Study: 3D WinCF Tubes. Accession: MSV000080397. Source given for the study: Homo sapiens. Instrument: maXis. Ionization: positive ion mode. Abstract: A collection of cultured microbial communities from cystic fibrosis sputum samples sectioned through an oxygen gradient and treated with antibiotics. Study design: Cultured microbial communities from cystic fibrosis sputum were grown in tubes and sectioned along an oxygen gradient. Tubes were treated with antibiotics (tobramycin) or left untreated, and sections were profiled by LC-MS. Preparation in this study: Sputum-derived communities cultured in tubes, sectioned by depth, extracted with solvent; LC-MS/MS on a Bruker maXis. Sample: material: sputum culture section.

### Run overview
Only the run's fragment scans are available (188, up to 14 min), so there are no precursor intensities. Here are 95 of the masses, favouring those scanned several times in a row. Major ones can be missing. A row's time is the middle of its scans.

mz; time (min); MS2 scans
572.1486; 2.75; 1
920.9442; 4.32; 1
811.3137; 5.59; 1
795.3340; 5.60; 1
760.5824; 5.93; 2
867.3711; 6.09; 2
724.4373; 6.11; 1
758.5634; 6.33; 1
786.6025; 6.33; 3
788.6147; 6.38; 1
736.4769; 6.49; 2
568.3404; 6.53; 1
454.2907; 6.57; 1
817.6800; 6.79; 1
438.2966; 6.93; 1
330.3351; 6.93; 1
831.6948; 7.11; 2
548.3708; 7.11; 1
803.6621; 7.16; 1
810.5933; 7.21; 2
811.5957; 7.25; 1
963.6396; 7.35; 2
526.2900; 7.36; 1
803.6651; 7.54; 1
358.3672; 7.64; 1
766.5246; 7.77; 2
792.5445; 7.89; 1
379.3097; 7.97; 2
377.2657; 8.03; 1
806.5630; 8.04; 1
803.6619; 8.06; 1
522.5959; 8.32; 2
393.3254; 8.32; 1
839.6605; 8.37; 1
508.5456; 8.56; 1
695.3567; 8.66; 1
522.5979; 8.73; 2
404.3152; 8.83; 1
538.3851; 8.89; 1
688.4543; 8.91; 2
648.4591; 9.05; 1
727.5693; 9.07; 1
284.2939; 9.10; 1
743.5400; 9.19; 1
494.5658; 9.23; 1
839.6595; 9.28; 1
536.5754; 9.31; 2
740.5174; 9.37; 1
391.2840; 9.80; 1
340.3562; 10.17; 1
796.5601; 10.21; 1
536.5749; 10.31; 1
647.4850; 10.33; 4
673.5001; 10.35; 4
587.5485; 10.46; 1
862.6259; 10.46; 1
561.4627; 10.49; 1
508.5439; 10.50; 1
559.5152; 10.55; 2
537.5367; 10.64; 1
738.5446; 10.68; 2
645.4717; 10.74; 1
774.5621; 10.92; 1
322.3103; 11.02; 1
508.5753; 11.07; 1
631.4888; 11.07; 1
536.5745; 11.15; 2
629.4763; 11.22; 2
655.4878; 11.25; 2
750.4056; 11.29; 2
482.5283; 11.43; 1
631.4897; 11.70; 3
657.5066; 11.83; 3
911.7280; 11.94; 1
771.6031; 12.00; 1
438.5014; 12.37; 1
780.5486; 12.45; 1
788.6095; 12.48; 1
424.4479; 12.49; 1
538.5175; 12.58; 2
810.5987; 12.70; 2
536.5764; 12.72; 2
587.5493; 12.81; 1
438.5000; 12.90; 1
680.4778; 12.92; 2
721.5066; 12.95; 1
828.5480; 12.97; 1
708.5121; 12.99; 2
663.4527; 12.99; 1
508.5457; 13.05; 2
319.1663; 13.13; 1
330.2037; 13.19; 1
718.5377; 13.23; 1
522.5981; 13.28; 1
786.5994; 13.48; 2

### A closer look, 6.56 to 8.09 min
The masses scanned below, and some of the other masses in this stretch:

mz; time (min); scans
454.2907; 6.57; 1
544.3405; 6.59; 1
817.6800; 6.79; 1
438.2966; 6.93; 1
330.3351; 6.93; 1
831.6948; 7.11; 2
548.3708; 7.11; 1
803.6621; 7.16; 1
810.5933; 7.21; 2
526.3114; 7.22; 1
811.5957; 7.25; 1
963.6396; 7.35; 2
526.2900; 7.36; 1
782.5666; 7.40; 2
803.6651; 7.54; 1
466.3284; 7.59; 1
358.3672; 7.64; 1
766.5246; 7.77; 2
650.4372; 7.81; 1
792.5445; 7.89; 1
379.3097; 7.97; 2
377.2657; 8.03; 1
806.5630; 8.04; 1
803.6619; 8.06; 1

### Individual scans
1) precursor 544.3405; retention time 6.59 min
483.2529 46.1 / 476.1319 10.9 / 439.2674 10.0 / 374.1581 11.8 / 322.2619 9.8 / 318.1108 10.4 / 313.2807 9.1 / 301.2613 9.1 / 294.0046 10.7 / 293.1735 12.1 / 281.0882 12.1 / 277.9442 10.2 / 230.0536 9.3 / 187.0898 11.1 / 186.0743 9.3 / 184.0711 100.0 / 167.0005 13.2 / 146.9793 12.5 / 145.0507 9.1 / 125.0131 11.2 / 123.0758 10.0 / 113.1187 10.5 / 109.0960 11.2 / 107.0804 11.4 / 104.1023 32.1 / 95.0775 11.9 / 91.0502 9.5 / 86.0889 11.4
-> Ion C28H51NO7P+, likely [M+H]+ of C28H50NO7P; structure open.

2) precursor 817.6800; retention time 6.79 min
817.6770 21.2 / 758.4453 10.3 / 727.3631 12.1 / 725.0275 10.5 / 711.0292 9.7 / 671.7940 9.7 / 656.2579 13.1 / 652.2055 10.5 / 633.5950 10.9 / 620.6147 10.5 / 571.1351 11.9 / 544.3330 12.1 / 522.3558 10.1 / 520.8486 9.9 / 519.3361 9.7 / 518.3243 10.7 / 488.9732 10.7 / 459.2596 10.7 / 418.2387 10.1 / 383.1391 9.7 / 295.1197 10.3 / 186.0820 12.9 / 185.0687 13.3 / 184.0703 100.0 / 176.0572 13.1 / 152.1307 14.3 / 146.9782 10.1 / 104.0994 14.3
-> Ion formula probably C46H94N2O7P+. This scan alone may not settle the call.

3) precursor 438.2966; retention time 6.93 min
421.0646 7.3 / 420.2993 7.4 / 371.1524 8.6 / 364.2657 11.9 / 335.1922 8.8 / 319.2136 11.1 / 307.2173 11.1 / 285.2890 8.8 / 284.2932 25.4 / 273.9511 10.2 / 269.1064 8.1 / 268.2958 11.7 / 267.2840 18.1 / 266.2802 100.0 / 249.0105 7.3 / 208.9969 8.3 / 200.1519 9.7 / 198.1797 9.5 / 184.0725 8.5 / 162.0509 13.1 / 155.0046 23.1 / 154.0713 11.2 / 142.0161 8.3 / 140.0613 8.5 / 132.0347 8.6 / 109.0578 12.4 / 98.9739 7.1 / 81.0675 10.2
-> Ion formula probably C21H45NO6P+.

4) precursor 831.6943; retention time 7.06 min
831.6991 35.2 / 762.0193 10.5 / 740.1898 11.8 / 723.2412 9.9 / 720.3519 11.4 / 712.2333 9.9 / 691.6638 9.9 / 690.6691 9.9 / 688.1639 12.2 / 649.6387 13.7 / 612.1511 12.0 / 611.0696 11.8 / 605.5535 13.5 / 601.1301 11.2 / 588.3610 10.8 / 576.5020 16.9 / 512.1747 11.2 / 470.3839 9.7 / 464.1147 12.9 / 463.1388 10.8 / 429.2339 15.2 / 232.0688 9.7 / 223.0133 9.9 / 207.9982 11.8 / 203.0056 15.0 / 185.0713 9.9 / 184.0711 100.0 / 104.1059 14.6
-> Ion formula probably C47H96N2O7P+.
Assigned peaks: 104.1059: C5H14NO+; 207.9982: C5H7NO6P+; 605.5535: C39H73O4+; 831.6991: precursor

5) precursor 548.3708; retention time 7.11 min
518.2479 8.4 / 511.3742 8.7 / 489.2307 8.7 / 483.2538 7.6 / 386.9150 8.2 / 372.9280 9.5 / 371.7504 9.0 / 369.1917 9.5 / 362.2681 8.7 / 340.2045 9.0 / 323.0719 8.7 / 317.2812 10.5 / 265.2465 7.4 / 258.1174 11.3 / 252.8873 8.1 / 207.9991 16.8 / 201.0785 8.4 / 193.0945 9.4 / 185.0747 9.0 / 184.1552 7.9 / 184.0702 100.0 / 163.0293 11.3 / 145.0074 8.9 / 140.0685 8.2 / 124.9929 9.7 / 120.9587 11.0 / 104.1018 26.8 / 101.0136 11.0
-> Ion formula probably C28H55NO7P+.

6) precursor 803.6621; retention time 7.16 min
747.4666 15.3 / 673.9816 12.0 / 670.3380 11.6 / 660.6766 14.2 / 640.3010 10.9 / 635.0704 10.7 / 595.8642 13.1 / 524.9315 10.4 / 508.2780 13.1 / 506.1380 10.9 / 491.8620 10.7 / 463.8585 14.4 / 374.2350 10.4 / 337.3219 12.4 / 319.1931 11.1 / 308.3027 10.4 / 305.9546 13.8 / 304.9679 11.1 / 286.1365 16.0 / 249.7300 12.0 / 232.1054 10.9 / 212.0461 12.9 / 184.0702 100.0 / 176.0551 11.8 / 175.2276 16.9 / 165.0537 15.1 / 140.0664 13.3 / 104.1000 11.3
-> Ion formula probably C45H92N2O7P+. Much of the strong signal is not assigned to this ion.

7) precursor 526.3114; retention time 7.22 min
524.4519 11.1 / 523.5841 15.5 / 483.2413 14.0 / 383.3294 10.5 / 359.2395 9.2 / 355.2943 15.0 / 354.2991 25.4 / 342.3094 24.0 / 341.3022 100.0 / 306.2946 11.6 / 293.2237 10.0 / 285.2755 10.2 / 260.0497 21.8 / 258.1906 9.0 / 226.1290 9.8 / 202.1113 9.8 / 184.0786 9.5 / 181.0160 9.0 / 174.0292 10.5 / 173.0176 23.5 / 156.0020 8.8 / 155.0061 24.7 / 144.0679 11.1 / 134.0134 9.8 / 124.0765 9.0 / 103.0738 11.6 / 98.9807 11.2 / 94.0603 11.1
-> A weak lead: LPS 18:0, C24H48NO9P, [M+H]+.
Assigned peaks: 103.0738: C5H11O2+; 124.0765: C7H10NO+; 226.1290: C8H20NO6+; 285.2755: C18H37O2+; 293.2237: C15H34O3P+; 341.3022: C21H41O3+; 354.2991: C21H40NO3+; 359.2395: C19H35O6+

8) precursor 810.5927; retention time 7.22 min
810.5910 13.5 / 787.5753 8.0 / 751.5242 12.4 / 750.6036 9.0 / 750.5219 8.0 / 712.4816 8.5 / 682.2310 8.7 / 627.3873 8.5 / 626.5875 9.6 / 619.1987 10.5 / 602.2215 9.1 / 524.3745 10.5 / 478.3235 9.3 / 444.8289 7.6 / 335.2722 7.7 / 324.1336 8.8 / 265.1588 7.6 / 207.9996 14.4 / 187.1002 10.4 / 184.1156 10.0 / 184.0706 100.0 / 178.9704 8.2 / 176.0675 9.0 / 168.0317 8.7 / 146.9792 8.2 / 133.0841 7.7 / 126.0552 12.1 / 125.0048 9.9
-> Ion formula probably C46H85NO8P+. This scan alone may not settle the call.

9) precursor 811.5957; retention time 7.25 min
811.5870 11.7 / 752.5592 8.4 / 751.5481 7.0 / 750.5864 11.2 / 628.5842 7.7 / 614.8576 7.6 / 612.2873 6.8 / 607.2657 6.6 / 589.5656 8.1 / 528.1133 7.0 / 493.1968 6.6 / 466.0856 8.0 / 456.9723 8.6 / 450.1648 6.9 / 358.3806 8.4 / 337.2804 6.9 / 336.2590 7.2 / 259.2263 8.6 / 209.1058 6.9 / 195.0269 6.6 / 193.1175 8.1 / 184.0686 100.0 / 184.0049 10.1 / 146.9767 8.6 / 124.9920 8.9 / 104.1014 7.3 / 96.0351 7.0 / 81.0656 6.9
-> Ion formula probably C45H84N2O8P+.

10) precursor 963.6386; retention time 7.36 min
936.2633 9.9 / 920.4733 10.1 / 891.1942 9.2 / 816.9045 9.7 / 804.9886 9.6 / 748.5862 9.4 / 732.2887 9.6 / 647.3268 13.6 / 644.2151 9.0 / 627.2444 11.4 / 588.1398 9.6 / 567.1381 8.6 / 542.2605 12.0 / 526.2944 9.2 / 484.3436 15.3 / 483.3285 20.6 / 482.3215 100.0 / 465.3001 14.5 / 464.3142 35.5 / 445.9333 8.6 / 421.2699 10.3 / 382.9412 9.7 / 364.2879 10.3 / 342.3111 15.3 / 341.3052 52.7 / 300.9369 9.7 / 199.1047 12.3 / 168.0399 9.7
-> Ion formula probably C46H97N2O14P2+. This scan alone may not settle the call.

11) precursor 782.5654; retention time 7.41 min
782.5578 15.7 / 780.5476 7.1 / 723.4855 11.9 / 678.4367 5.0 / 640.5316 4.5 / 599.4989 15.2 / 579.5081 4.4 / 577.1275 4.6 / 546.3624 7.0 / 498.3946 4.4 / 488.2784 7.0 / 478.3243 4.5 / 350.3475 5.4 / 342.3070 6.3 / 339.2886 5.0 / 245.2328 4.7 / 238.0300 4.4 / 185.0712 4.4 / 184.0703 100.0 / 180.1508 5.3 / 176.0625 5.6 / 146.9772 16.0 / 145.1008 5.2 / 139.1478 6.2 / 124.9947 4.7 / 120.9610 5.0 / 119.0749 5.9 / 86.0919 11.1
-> Ion formula probably C44H81NO8P+.

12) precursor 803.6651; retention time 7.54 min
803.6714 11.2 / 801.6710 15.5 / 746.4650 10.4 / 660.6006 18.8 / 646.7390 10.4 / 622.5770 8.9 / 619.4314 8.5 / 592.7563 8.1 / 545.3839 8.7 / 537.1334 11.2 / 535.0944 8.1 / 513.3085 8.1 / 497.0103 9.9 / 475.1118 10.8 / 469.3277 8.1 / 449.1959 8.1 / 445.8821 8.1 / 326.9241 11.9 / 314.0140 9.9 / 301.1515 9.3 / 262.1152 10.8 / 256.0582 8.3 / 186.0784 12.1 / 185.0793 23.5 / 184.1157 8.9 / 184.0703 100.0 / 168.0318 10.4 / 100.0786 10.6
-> Ion formula probably C45H92N2O7P+.

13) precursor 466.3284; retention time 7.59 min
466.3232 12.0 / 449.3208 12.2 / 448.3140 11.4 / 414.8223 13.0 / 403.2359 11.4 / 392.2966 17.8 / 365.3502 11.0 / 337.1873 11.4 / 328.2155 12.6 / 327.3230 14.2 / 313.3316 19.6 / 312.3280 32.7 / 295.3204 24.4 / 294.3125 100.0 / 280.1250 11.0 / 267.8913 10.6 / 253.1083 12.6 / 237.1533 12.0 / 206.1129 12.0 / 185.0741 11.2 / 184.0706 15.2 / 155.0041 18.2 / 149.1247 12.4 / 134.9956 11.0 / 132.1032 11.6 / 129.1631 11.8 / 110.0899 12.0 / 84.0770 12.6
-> A weak lead: LPE O-18:1, C23H48NO6P, [M+H]+.

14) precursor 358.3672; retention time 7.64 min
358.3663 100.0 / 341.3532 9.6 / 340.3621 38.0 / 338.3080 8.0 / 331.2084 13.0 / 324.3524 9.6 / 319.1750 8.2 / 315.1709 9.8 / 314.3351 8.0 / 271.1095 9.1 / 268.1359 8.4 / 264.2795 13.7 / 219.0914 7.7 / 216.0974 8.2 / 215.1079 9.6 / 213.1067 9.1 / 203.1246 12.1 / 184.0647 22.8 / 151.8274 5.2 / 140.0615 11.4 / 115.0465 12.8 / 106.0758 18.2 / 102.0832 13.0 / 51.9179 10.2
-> Ion formula probably C22H48NO2+. This scan alone may not settle the call. Much of the strong signal is not assigned to this ion.

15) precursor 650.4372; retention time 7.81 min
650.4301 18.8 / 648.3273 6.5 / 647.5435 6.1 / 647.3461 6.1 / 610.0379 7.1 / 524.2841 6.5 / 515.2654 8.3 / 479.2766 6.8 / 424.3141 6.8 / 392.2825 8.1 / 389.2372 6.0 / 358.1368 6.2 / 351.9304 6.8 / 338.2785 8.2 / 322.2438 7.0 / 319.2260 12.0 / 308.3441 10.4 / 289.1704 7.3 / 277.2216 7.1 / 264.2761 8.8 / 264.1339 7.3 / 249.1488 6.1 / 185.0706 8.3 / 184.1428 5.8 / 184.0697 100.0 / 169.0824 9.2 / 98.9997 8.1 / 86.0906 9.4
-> Ion formula probably C33H65NO9P+.

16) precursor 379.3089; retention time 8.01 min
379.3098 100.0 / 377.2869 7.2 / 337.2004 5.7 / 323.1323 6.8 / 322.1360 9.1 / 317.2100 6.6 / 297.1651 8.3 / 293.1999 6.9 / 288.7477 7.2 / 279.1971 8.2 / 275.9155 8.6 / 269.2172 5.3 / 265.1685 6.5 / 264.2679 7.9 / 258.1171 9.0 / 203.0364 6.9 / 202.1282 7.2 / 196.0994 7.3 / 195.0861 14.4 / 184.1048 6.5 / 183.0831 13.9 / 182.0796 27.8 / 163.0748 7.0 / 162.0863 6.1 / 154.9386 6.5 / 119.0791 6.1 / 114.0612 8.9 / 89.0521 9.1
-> Ion formula probably C24H40N2Na+. This scan alone may not settle the call.

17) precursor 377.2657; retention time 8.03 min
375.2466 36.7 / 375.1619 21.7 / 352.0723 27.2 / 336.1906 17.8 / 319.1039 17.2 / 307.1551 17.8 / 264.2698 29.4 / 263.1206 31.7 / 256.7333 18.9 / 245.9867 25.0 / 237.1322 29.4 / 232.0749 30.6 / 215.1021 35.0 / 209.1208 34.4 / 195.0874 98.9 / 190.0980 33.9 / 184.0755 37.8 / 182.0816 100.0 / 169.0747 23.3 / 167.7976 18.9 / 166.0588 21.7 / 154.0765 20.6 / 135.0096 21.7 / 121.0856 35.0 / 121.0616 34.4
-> Tentative formulas, best first: C18H37N2O6+ 0.12. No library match.

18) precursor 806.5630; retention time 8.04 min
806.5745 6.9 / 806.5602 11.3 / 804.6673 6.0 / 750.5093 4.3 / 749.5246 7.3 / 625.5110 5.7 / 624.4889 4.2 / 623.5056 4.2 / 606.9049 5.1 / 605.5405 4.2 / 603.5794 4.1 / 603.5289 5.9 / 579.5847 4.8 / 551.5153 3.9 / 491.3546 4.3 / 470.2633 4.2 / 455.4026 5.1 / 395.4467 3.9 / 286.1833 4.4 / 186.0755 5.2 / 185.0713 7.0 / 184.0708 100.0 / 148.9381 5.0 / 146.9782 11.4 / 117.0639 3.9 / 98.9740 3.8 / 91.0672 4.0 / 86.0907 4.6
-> Ion formula probably C46H81NO8P+.
Assigned peaks: 470.2633: C24H41NO6P+; 579.5847: C42H75+; 603.5794: C44H75+; 623.5056: C41H67O4+; 750.5093: C42H73NO8P+; 806.5602: precursor; 806.5745: precursor

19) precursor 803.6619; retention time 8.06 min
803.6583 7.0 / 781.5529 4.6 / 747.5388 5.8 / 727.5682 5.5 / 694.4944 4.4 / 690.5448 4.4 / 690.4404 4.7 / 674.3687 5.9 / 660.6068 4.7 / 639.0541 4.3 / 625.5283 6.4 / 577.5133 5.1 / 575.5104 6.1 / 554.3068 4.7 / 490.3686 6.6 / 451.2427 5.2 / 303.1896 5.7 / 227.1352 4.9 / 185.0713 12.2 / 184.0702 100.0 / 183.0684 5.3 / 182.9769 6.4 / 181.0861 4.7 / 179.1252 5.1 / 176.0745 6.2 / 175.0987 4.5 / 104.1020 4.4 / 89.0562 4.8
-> Ion formula probably C45H92N2O7P+.

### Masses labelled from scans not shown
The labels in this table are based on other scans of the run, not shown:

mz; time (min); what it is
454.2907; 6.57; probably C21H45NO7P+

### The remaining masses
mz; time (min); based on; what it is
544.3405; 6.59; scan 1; probably C28H50NO7P [M+H]+
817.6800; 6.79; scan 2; tentatively C46H94N2O7P+
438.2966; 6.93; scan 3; tentatively C21H45NO6P+
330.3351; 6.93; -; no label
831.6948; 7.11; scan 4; tentatively C47H96N2O7P+
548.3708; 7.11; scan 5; tentatively C28H55NO7P+
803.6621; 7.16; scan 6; tentatively C45H92N2O7P+ (the spectrum may be mixed)
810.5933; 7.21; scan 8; tentatively C46H85NO8P+
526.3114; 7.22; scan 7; tentatively LPS 18:0, C24H48NO9P [M+H]+
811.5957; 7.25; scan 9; tentatively C45H84N2O8P+
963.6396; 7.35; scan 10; tentatively C46H97N2O14P2+
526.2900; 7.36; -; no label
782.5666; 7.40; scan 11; tentatively C44H81NO8P+
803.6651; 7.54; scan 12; tentatively C45H92N2O7P+
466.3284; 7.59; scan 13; tentatively LPE O-18:1, C23H48NO6P [M+H]+
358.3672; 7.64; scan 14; tentatively C22H48NO2+ (the spectrum may be mixed)
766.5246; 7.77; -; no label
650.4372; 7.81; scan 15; tentatively C33H65NO9P+
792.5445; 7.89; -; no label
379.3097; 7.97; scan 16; tentatively C24H40N2Na+
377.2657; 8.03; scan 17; no label
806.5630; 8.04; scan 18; tentatively C46H81NO8P+
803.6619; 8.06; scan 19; tentatively C45H92N2O7P+